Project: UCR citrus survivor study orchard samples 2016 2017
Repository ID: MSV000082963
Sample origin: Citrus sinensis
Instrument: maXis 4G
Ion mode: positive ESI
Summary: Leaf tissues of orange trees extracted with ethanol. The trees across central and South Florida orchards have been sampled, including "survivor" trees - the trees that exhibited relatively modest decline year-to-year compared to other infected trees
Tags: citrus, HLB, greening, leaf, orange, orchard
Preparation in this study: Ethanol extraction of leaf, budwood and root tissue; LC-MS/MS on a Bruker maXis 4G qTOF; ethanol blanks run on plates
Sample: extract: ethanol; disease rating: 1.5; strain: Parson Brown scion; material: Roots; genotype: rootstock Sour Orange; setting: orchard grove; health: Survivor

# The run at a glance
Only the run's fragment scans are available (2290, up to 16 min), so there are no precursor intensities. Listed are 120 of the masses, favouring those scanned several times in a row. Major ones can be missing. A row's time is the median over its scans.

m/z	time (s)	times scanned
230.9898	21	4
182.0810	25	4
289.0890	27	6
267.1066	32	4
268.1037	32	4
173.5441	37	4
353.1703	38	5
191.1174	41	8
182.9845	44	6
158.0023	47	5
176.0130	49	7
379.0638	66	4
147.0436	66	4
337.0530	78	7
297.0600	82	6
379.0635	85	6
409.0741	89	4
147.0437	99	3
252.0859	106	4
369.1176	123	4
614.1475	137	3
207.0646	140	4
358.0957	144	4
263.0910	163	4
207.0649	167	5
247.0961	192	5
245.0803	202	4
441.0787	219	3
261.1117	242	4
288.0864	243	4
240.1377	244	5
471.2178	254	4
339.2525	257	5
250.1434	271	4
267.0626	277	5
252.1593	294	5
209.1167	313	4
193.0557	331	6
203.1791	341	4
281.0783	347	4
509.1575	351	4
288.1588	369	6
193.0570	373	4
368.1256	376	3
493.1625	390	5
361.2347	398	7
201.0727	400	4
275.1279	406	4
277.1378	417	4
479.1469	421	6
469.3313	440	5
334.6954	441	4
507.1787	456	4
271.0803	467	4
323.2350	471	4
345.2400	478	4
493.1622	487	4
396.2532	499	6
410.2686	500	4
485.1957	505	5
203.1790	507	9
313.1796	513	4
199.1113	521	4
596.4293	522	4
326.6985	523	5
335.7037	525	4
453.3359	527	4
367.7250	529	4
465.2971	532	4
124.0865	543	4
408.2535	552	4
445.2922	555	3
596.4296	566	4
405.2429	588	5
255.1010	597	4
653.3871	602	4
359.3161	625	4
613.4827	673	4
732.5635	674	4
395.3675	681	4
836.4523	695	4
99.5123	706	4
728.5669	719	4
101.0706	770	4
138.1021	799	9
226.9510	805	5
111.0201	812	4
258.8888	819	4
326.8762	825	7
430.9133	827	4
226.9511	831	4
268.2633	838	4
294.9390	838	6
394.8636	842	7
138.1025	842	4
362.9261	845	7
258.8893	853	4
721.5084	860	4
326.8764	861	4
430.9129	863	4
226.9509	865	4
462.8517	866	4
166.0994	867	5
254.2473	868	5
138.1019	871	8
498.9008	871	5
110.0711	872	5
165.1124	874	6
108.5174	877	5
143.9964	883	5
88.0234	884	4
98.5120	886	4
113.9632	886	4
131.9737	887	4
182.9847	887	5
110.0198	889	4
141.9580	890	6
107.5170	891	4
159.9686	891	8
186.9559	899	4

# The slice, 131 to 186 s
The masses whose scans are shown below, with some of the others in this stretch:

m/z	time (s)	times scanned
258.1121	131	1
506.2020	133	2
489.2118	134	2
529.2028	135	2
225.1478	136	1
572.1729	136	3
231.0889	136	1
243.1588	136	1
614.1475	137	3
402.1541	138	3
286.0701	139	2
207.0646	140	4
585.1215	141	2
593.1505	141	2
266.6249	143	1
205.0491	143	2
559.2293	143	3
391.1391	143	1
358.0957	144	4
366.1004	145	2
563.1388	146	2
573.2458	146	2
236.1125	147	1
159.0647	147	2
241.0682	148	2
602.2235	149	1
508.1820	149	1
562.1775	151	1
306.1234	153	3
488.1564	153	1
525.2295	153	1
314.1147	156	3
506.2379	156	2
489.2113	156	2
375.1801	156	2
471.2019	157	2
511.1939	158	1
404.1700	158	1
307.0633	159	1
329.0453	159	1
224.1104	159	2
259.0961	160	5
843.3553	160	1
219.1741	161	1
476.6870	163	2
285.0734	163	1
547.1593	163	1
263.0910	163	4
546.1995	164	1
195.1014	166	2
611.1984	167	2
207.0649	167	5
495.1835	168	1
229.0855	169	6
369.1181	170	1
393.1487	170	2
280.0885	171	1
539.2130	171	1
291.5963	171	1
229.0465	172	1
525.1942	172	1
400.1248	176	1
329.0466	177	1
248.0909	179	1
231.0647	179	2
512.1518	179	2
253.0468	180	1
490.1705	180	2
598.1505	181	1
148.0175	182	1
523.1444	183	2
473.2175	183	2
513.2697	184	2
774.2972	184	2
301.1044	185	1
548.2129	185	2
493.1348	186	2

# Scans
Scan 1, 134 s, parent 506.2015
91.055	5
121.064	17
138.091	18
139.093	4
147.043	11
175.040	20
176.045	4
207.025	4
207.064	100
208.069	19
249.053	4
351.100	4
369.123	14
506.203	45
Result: Best ion formula, uncertain: C25H32NO10+. A better scan would help confirm this.
Annotated peaks:
121.064 = C8H9O+
138.091 = C8H12NO+
207.064 = C11H11O4+
249.053 = C16H9O3+
506.203 = precursor

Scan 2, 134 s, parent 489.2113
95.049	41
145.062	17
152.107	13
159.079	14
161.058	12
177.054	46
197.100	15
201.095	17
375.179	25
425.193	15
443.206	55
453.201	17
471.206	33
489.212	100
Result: Best ion formula, uncertain: C26H33O9+.

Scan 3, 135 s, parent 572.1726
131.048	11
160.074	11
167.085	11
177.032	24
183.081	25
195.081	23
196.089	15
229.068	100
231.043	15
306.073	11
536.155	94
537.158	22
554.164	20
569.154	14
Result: Best ion formula, uncertain: C26H31NNaO12+.

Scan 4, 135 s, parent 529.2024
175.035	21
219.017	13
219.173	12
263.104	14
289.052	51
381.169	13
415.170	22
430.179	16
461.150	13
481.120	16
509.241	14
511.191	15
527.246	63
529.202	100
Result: Best ion formula, uncertain: C26H34NaO10+. A better scan would help confirm this.

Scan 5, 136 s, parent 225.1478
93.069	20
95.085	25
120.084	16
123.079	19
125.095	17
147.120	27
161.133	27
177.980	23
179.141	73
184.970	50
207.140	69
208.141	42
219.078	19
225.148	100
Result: Best ion formula, uncertain: C13H21O3+.

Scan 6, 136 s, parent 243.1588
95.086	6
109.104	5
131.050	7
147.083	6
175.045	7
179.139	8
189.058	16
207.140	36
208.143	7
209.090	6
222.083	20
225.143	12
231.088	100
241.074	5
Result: The ion is C13H23O4+. A better scan would help confirm this. Some main peaks are unassigned, so the spectrum may be mixed.

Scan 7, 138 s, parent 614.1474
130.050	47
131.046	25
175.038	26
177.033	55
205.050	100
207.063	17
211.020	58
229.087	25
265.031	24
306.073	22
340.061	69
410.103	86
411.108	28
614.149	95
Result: Best ion formula, uncertain: C25H32N3O11S2+.
Annotated peaks:
130.050 = C5H8NO3+
175.038 = C10H7O3+
205.050 = C11H9O4+
207.063 = C9H9N3O3+•
306.073 = C14H16N3OS2+
340.061 = C9H14N3O11+
614.149 = precursor

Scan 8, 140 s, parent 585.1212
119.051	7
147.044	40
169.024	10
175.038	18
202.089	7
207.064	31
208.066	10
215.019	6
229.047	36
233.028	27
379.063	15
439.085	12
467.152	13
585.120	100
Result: The ion is C26H26NaO14+.
Annotated peaks:
147.044 = C9H7O2+
175.038 = C10H7O3+
207.064 = C11H11O4+
215.019 = C8H7O7+
229.047 = C11H10NaO4+
379.063 = C15H16NaO10+
585.120 = precursor

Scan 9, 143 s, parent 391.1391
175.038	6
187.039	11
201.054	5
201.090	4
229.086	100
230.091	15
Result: The ion is C20H23O8+. Likely class: Coumarins and derivatives.
Annotated peaks:
187.039 = C11H7O3+
201.054 = C12H9O3+ loss of C8H14O5
201.090 = C13H13O2+ loss of C7H10O6
229.086 = C14H13O3+ loss of C6H10O5

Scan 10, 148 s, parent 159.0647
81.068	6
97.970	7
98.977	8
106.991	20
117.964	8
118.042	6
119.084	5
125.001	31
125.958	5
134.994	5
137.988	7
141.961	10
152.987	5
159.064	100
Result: Best ion formula, uncertain: C7H11O4+. A better scan would help confirm this.

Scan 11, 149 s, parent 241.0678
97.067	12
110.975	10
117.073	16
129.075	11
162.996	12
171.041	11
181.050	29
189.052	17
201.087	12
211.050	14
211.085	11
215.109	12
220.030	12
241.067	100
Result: Likely formula C9H14O6 ([M+Na]+, ion C9H14NaO6+).

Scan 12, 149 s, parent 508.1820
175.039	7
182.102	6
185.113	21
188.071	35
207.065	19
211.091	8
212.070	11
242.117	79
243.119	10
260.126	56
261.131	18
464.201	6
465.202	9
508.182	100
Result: Likely formula C24H29NO11 ([M+H]+, ion C24H30NO11+). Likely class: Quinolines and derivatives.
Annotated peaks:
175.039 = C10H7O3+
182.102 = C6H16NO5+
188.071 = C11H10NO2+
207.065 = C11H11O4+
212.070 = C13H10NO2+
242.117 = C15H16NO2+
508.182 = precursor

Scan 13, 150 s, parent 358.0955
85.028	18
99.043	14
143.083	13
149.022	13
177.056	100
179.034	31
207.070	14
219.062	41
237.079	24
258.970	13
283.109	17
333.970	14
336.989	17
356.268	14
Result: Best ion formula, uncertain: C15H20NO7S+. A better scan would help confirm this.

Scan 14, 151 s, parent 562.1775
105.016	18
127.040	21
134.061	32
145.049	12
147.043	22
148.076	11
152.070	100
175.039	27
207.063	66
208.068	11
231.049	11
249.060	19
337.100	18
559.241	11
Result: The ion is C23H32NO15+. A better scan would help confirm this.
Annotated peaks:
134.061 = C8H8NO+
145.049 = C6H9O4+
147.043 = C9H7O2+
148.076 = C9H10NO+
152.070 = C8H10NO2+
175.039 = C10H7O3+
231.049 = C9H11O7+
249.060 = C9H13O8+
337.100 = C12H19NO10+•

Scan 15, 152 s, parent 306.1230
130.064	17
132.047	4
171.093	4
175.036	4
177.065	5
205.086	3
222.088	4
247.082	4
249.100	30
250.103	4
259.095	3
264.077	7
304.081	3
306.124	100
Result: The ion is C18H16N3O2+. A better scan would help confirm this.

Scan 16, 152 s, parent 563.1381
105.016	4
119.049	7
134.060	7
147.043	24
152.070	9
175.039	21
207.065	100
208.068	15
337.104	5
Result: Best ion formula, uncertain: C26H27O14+. A better scan would help confirm this.
Possible structures for C26H26O14 [M+H]+ (probability):
COc1cc(C=CC(=O)OC(C(=O)O)C(O)C(OC(=O)C=Cc2ccc(O)c(OC)c2)C(O)C(=O)O)ccc1O 19%
COc1cc(C=CC(=O)OC(C(=O)O)C(O)C(O)C(OC(=O)C=Cc2ccc(O)c(OC)c2)C(=O)O)ccc1O (in silico) 6%
not listed 75%
Annotated peaks:
119.049 = C8H7O+
175.039 = C10H7O3+
207.065 = C11H11O4+

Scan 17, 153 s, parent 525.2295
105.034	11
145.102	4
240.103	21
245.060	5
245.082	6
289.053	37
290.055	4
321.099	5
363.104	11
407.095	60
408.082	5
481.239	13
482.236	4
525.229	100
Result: The ion is C24H38NaO11+. A better scan would help confirm this.

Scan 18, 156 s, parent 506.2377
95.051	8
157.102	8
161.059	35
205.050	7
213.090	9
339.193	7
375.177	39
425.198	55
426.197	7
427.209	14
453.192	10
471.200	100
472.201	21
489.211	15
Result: Best ion formula, uncertain: C26H36NO9+. A better scan would help confirm this.
Annotated peaks:
161.059 = C10H9O2+
205.050 = C11H9O4+
427.209 = C25H31O6+ loss of CH5NO3
453.192 = C26H29O7+ loss of 2 H2O + NH3
471.200 = C26H31O8+ loss of H2O + NH3
489.211 = C26H33O9+ loss of NH3

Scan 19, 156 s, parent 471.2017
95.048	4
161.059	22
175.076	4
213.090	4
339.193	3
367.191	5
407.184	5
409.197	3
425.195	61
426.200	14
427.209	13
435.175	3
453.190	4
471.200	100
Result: The ion is C26H31O8+.
Annotated peaks:
161.059 = C10H9O2+
175.076 = C11H11O2+
213.090 = C14H13O2+
367.191 = C23H27O4+ loss of C3H4O4
407.184 = C25H27O5+ loss of CH2O2 + H2O
425.195 = C25H29O6+ loss of CH2O2
427.209 = C25H31O6+ loss of CO2
453.190 = C26H29O7+ loss of H2O
471.200 = precursor

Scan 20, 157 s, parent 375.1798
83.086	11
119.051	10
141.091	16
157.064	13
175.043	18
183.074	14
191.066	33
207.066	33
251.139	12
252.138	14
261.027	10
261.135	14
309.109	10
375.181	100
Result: Best ion formula, uncertain: C21H27O6+. A better scan would help confirm this.

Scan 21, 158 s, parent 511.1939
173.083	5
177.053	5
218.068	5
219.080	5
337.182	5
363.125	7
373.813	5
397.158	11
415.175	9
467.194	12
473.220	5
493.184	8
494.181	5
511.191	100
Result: Best ion formula, uncertain: C26H32NaO9+. A better scan would help confirm this.

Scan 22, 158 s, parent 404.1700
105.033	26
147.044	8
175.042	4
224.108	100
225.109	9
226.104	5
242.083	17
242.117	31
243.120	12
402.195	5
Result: The ion is C21H26NO7+. A better scan would help confirm this.

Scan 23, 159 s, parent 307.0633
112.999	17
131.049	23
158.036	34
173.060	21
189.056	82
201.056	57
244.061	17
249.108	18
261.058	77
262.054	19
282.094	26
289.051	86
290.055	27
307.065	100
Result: Best ion formula, uncertain: C13H9F2N4O3+.
Possible structures for C13H8F2N4O3 [M+H]+ (probability):
O=C(O)c1ccn(-c2nc(-c3ccco3)cc(C(F)F)n2)n1 44%
not listed 56%
Annotated peaks:
131.049 = C9H7O+ loss of C4H2F2N4O2
173.060 = C11H9O2+ loss of C2F2N4O
189.056 = C9H6FN4+ loss of C4H3FO3
201.056 = C10H6FN4+ loss of C3H3FO3
261.058 = C12H7F2N4O+ loss of CH2O2
307.065 = precursor

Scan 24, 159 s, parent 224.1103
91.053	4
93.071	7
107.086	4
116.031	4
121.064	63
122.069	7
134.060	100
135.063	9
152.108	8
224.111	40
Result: Likely formula C12H17NOS ([M+H]+, ion C12H18NOS+). A better scan would help confirm this.
Annotated peaks:
91.053 = C7H7+ loss of C5H11NOS
107.086 = C8H11+ loss of C4H7NOS
121.064 = C8H9O+ loss of C4H9NS
134.060 = C8H8NO+ loss of C4H10S
224.111 = precursor

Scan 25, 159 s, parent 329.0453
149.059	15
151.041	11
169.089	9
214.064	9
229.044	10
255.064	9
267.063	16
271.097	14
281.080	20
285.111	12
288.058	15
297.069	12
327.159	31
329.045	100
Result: The ion is C15H14NaO5S+. Another ion of the same compound would help confirm this.

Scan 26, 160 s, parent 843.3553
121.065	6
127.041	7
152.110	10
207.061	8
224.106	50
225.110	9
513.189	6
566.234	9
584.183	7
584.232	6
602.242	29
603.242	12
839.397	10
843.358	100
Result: Best ion formula, uncertain: C42H55N2O16+. Another ion of the same compound would help confirm this.
Annotated peaks:
121.065 = C8H9O+
127.041 = C9H5N+•
207.061 = C6H11N2O6+
224.106 = C15H14NO+
513.189 = C31H29O7+
566.234 = C28H38O12+•
584.183 = C25H32N2O14+•
584.232 = C27H38NO13+
602.242 = C27H40NO14+
603.242 = C31H39O12+
843.358 = precursor

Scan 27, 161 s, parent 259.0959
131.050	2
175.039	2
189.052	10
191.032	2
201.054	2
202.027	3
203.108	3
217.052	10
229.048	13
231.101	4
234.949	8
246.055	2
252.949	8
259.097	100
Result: Best ion formula, uncertain: C15H15O4+.

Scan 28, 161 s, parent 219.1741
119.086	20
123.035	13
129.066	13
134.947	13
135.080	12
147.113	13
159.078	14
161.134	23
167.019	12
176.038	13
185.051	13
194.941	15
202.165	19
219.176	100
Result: Low-mass fragments fit 119.086 C9H11+. No formula scored well. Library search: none.

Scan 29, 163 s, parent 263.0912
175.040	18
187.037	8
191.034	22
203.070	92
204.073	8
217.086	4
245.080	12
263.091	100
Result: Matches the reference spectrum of Khellactone. Formula C14H14O5, ion [M+H]+, structure CC1(C)Oc2ccc3ccc(=O)oc3c2C(O)C1O. Compound class: Phenylpropanoids and polyketides / Coumarins and derivatives.
Annotated peaks:
191.034 = C10H7O4+ loss of C4H8O
203.070 = C12H11O3+ loss of C2H4O2
217.086 = C13H13O3+ loss of CH2O2
245.080 = C14H13O4+ loss of H2O
263.091 = precursor

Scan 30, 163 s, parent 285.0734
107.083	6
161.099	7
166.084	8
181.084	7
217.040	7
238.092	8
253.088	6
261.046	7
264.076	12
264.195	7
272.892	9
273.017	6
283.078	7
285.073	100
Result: Appears at about the same time as scan 29, and together they fit one molecule, C14H14O5, as [M+H]+ there and [M+Na]+ here. So this ion is probably C14H14NaO5+.

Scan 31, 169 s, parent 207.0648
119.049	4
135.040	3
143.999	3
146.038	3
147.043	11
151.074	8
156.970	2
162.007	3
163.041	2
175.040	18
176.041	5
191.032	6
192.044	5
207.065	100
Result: The ion is C11H11O4+.
Annotated peaks:
119.049 = C8H7O+ loss of C3H4O3
147.043 = C9H7O2+ loss of C2H4O2
151.074 = C9H11O2+ loss of C2O2
175.040 = C10H7O3+ loss of CH4O
207.065 = precursor

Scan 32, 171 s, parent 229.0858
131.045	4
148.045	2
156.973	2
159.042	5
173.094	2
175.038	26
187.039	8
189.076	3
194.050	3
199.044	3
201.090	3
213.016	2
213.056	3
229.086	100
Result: The ion is C14H13O3+. Likely class: Coumarins and derivatives.
Possible structures (probability):
Marmesin, CC(C)(O)C1Cc2cc3ccc(=O)oc3cc2O1 as [M+H-H2O]+ 25%
2,2-dimethylpyrano[2,3-b]chromen-5-one, CC1(C)C=Cc2c(oc3ccccc3c2=O)O1 as [M+H]+ 15%
CC1(C)Oc2ccc3ccc(=O)oc3c2CC1O as [M+H-H2O]+ 10%
2-prop-1-en-2-yl-2,3-dihydrofuro[2,3-g]chromen-6-one, C=C(C)C1Cc2cc3oc(=O)ccc3cc2O1 as [M+H]+ 8%
not listed 42%
Annotated peaks:
175.038 = C10H7O3+ loss of C4H6
187.039 = C11H7O3+ loss of C3H6
201.090 = C13H13O2+ loss of CO
229.086 = precursor

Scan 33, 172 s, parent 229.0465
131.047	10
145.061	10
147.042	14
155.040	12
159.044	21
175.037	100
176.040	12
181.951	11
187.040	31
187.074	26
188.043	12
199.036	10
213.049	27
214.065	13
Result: The ion is C11H10NaO4+. Another ion of the same compound would help confirm this.

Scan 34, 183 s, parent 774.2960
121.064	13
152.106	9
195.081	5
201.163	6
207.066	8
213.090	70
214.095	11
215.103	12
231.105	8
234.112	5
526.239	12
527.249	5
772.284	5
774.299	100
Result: Best ion formula, uncertain: C38H48NO16+.
Annotated peaks:
152.106 = C9H14NO+
195.081 = C14H11O+
201.163 = C15H21+
213.090 = C14H13O2+
231.105 = C17H13N+•
234.112 = C13H16NO3+
526.239 = C26H38O11+•
527.249 = C26H39O11+
774.299 = precursor

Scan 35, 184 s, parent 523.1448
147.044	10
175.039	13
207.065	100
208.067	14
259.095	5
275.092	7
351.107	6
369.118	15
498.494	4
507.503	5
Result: Likely formula C24H26O13 ([M+H]+, ion C24H27O13+). Likely class: Organooxygen compounds.
Annotated peaks:
147.044 = C9H7O2+
175.039 = C10H7O3+
207.065 = C11H11O4+
259.095 = C15H15O4+
275.092 = C15H15O5+
351.107 = C17H19O8+ loss of C7H8O5
369.118 = C17H21O9+ loss of C7H6O4

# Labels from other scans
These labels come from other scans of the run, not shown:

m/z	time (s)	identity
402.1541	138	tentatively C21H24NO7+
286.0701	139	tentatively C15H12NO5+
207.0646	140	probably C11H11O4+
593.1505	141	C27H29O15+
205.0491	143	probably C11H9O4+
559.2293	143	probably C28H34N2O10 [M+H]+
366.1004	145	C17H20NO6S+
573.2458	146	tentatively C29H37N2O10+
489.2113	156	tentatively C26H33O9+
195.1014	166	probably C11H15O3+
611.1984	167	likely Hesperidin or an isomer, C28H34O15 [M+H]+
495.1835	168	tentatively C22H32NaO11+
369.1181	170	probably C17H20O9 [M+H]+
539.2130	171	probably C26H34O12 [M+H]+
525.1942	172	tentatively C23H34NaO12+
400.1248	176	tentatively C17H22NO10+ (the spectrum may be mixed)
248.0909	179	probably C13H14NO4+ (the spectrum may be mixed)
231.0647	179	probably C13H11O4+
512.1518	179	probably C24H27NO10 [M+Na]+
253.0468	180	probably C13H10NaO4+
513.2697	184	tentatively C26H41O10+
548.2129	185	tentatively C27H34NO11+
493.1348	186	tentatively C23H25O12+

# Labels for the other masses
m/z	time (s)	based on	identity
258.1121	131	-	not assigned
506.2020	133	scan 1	tentatively C25H32NO10+
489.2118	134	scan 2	tentatively C26H33O9+
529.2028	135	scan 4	tentatively C26H34NaO10+
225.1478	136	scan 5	tentatively C13H21O3+
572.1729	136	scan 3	tentatively C26H31NNaO12+
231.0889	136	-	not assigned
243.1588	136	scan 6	probably C13H23O4+ (the spectrum may be mixed)
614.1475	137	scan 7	tentatively C25H32N3O11S2+
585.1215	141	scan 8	C26H26NaO14+
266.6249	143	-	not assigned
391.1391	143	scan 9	C20H23O8+
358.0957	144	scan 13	tentatively C15H20NO7S+
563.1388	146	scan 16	tentatively C26H27O14+
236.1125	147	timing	probably [M+NH4]+ of the molecule that gives 241.0682 (C9H14O6)
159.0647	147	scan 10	tentatively C7H11O4+
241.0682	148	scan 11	probably C9H14O6 [M+Na]+
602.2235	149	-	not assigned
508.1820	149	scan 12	probably C24H29NO11 [M+H]+
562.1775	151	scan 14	probably C23H32NO15+
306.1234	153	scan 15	probably C18H16N3O2+
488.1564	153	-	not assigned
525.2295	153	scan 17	probably C24H38NaO11+
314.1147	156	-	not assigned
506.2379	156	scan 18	tentatively C26H36NO9+
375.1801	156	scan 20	tentatively C21H27O6+
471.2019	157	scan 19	C26H31O8+
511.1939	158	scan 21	tentatively C26H32NaO9+
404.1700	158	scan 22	probably C21H26NO7+
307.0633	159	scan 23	tentatively C13H9F2N4O3+
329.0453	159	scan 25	probably C15H14NaO5S+
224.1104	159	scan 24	probably C12H17NOS [M+H]+
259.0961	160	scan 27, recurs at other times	tentatively C15H15O4+ (perhaps background, or a peak's tail)
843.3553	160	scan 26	tentatively C42H55N2O16+
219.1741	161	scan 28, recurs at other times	not assigned (perhaps background, or a peak's tail)
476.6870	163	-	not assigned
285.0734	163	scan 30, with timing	probably [M+Na]+ of the molecule that gives 263.0910 (putatively Khellactone)
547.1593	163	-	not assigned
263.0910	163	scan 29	putatively Khellactone, C14H14O5 [M+H]+
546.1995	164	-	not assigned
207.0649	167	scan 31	C11H11O4+
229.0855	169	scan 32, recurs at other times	C14H13O3+ (perhaps background, or a peak's tail)
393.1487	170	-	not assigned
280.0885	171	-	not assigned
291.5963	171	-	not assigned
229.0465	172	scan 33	probably C11H10NaO4+
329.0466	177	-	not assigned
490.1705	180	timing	probably [M+H]+ of the molecule that gives 512.1518 (C24H27NO10)
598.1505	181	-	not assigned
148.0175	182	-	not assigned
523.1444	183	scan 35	probably C24H26O13 [M+H]+
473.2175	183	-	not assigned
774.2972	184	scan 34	tentatively C38H48NO16+
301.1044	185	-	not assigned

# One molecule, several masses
- At 148 s, 2 masses probably come from one molecule, C9H14O6: 241.0682 [M+Na]+ and 236.1125 [M+NH4]+.
- At 163 s, 2 masses probably come from one molecule, putatively Khellactone (C14H14O5): 263.0910 [M+H]+ and 285.0734 [M+Na]+.
- At 179 s, 2 masses probably come from one molecule, C24H27NO10: 512.1518 [M+Na]+ and 490.1705 [M+H]+.